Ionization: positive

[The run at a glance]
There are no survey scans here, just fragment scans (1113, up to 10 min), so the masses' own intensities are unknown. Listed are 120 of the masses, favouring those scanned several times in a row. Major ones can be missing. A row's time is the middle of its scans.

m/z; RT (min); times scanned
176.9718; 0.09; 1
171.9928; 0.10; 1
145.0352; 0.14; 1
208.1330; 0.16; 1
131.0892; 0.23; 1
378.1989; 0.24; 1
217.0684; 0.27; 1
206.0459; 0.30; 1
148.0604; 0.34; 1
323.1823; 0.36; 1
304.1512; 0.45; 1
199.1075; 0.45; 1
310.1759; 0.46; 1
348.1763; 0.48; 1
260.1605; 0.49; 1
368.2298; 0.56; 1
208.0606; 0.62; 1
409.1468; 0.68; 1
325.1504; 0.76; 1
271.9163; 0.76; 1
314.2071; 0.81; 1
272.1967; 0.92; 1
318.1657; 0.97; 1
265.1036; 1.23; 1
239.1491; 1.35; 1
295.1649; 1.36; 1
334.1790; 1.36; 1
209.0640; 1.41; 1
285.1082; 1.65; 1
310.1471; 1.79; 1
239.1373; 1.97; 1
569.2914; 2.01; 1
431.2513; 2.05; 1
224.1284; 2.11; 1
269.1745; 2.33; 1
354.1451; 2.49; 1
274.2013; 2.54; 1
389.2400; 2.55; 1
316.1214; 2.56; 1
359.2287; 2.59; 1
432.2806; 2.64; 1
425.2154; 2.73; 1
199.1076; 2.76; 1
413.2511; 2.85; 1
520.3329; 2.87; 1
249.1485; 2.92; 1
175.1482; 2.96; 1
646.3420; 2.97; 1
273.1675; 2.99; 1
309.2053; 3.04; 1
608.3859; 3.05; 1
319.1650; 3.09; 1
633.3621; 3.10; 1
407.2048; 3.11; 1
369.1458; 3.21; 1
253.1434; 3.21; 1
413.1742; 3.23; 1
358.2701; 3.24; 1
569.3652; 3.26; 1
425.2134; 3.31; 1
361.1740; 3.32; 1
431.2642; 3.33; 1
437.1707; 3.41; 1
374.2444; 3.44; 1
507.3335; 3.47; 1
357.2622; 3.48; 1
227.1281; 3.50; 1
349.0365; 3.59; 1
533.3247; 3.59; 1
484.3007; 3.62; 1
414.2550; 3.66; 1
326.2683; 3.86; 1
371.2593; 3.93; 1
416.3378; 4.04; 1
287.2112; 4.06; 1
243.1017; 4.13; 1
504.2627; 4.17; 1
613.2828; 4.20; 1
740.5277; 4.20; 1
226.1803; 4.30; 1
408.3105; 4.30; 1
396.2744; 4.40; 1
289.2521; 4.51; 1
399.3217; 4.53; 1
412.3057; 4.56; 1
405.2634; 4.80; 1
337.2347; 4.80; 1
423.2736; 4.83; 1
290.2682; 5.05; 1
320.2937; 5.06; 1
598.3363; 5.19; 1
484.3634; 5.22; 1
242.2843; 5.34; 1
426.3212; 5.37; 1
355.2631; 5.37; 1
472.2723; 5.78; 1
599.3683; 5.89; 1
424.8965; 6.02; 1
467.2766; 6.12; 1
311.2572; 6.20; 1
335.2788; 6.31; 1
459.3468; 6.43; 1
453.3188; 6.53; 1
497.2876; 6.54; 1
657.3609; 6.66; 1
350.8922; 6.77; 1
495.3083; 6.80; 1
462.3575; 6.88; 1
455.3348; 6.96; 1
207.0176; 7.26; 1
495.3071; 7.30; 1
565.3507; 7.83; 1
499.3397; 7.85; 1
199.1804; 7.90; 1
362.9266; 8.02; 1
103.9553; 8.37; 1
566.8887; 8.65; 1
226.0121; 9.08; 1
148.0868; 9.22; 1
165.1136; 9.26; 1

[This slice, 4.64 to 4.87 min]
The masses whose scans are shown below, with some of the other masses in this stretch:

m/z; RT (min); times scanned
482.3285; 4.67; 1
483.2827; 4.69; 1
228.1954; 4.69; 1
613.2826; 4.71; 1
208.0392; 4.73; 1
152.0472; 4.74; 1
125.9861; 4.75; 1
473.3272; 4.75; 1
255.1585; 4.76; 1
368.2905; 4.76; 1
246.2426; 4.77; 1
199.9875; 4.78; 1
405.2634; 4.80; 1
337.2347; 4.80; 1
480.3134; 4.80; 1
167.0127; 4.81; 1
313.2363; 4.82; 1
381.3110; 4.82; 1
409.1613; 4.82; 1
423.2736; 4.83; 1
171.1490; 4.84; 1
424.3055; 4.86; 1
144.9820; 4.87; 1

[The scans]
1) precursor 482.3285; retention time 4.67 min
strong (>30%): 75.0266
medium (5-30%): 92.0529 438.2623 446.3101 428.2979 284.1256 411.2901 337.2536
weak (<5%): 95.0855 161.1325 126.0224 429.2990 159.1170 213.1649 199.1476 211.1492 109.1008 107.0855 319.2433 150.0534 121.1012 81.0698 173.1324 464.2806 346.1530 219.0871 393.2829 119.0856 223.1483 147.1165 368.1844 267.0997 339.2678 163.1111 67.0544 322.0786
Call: Tentatively CSCCNC(=O)CCC(C)C1CCC2C3C(O)C(O)C4CC(O)CCC4(C)C3CCC12C or a related isomer (C27H47NO4S, [M+H]+). (p = 0.51). Class: Steroids and steroid derivatives.
Candidates for C27H47NO4S [M+H]+, with the chance of each: CSCCNC(=O)CCC(C)C1CCC2C3C(O)C(O)C4CC(O)CCC4(C)C3CCC12C, p=41%; CSCCNC(=O)CCC(C)C1CCC2C3C(O)CC4CC(O)CCC4(C)C3CC(O)C12C, p=23%; other, p=36%
Assigned peaks: 75.0266 = C3H7S+; 92.0529 = C3H10NS+; 337.2536 = C24H33O+; 428.2979 = C27H42NOS+; 446.3101 = C27H44NO2S+

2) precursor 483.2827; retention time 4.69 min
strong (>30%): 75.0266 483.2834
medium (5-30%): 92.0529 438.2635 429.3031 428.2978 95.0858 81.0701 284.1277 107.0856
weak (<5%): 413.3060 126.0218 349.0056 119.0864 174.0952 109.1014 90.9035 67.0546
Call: Ion formula C26H40N2NaO5+; adduct and structure open. This ion alone may not settle the call. Some main peaks are unassigned, so the spectrum may be mixed.

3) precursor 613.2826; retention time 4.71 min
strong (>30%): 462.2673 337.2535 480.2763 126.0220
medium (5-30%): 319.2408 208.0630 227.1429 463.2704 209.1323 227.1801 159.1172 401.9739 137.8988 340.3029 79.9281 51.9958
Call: Ion formula C26H49N2O10S2+; adduct and structure open. (p = 0.99). Class: Steroids and steroid derivatives.
Assigned peaks: 126.0220 = C2H8NO3S+; 159.1172 = C12H15+; 227.1429 = C16H19O+; 227.1801 = C17H23+; 340.3029 = C21H42NS+

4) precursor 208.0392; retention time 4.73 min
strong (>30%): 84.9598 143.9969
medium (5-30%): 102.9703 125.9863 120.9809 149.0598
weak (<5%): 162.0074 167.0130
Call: Probably not a sample metabolite as such: calcium adduct ion, CaC7H10N3O2+. (p = 0.80)

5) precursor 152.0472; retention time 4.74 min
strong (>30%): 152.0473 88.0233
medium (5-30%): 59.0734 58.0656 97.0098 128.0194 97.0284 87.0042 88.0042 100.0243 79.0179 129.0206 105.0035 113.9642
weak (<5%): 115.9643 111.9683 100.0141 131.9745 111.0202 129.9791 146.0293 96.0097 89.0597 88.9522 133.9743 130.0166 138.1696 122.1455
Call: Ion formula C6H11KNO+; adduct and structure open. This ion alone may not settle the call.

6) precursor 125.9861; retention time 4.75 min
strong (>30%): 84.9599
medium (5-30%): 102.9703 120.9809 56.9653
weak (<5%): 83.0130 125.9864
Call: Probably not a sample metabolite as such: calcium adduct ion, CaC3H4NO2+. (p = 0.65)

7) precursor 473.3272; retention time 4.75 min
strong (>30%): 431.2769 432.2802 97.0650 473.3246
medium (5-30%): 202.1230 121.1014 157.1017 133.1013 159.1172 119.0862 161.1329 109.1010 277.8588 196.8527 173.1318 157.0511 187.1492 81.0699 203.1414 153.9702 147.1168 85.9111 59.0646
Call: Best ion formula, uncertain: C29H45O5+. This scan alone may not settle the call.

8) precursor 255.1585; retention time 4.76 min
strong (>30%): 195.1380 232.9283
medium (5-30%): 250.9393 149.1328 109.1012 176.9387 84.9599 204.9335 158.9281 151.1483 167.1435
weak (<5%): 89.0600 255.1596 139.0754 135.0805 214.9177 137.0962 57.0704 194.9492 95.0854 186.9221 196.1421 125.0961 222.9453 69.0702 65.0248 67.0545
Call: Likely formula C14H22O4 ([M+H]+, ion C14H23O4+). (p = 0.89).
Assigned peaks: 57.0704 = C4H9+; 109.1012 = C8H13+; 135.0805 = C9H11O+; 137.0962 = C9H13O+; 139.0754 = C8H11O2+; 149.1328 = C11H17+; 151.1483 = C11H19+; 167.1435 = C11H19O+; 195.1380 = C12H19O2+; 255.1596 = C14H23O4+ (precursor)

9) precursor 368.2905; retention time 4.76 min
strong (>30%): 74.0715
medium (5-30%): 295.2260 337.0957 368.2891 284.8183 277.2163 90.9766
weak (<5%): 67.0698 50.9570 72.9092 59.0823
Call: Low-mass fragments fit 74.0715 C2H8N3+. Formula candidates: C20H38N3O3+ 0.38. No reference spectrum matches.

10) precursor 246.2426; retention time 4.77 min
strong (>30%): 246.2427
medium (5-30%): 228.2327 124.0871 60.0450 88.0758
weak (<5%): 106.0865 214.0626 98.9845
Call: Ion formula C14H32NO2+; adduct and structure open. (p = 0.99). Class: Fatty Acyls.
Assigned peaks: 228.2327 = C14H30NO+; 246.2427 = C14H32NO2+ (precursor)

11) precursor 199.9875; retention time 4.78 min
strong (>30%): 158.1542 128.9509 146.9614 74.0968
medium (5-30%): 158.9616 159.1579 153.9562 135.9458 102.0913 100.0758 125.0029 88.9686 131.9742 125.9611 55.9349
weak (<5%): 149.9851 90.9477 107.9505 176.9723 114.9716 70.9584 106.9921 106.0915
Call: Likely inorganic or metal-containing ion. (p = 0.80)

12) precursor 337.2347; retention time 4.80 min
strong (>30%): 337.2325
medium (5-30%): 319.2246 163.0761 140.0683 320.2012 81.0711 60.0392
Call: Mass differences fit H2O to 319.2246. Formula candidates: C18H34NaO4+ 0.25. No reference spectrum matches.

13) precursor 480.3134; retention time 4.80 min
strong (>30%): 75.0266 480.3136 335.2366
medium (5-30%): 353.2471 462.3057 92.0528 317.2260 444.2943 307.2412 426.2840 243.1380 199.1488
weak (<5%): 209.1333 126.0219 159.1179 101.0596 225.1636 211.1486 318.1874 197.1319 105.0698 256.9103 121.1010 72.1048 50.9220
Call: Tentatively CSCCNC(=O)CCC(C)C1CCC2C3C(=O)CC4CC(O)CCC4(C)C3CC(O)C12C or a related isomer (C27H45NO4S, [M+H]+). (p = 0.52). Class: Steroids and steroid derivatives.
Candidates for C27H45NO4S [M+H]+, with the chance of each: CSCCNC(=O)CCC(C)C1CCC2C3C(=O)CC4CC(O)CCC4(C)C3CC(O)C12C, p=32%; other, p=68%
Assigned peaks: 75.0266 = C3H7S+; 92.0528 = C3H10NS+; 101.0596 = C5H9O2+; 126.0219 = C2H8NO3S+; 159.1179 = C12H15+; 199.1488 = C15H19+; 209.1333 = C16H17+; 243.1380 = C16H19O2+; 317.2260 = C24H29+; 335.2366 = C24H31O+; 353.2471 = C24H33O2+; 426.2840 = C27H40NOS+; 444.2943 = C27H42NO2S+; 462.3057 = C27H44NO3S+; 480.3136 = C27H46NO4S+ (precursor)

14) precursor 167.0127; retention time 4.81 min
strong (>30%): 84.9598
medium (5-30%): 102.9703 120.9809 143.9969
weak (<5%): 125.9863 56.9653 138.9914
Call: Likely inorganic or metal-containing ion. (p = 0.80)

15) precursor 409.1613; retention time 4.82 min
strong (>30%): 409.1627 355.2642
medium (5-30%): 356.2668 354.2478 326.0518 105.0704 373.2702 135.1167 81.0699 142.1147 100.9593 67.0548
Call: Ion formula C22H26NaO6+; adduct and structure open. This ion alone may not settle the call.

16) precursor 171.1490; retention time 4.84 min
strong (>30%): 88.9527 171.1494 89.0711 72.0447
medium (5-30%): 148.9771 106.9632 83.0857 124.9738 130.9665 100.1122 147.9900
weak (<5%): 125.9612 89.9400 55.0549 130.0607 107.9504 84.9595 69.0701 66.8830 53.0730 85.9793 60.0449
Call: Likely formula C9H18N2O ([M+H]+, ion C9H19N2O+).

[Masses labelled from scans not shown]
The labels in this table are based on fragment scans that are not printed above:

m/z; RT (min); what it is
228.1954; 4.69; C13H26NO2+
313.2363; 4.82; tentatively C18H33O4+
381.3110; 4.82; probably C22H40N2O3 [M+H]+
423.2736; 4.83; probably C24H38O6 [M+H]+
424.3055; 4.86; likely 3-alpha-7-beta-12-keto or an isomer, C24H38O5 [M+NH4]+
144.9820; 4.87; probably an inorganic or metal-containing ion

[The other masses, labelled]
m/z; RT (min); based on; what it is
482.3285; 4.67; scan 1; tentatively CSCCNC(=O)CCC(C)C1CCC2C3C(O)C(O)C4CC(O)CCC4(C)C3CCC12C or an isomer, C27H47NO4S [M+H]+
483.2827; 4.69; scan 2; probably C26H40N2NaO5+ (the spectrum may be mixed)
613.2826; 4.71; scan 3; C26H49N2O10S2+
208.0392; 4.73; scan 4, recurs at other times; probably a calcium adduct ion (perhaps background, or a peak's tail)
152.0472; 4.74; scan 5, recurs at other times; probably C6H11KNO+ (perhaps background, or a peak's tail)
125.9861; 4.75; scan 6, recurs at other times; probably a calcium adduct ion (perhaps background, or a peak's tail)
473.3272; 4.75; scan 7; tentatively C29H45O5+
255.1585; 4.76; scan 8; probably C14H22O4 [M+H]+
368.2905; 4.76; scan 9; no label
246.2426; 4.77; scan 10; C14H32NO2+
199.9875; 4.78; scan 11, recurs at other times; probably an inorganic or metal-containing ion (perhaps background, or a peak's tail)
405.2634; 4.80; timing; probably [M+H-H2O]+ of the molecule that gives 423.2736 (C24H38O6)
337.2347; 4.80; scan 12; no label
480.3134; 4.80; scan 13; tentatively CSCCNC(=O)CCC(C)C1CCC2C3C(=O)CC4CC(O)CCC4(C)C3CC(O)C12C or an isomer, C27H45NO4S [M+H]+
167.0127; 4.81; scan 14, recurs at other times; probably an inorganic or metal-containing ion (perhaps background, or a peak's tail)
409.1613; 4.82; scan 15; probably C22H26NaO6+
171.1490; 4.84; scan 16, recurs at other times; probably C9H18N2O [M+H]+ (perhaps background, or a peak's tail)

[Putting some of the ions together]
- At 4.83 min, 2 masses probably come from one molecule, C24H38O6: 423.2736 [M+H]+ and 405.2634 [M+H-H2O]+.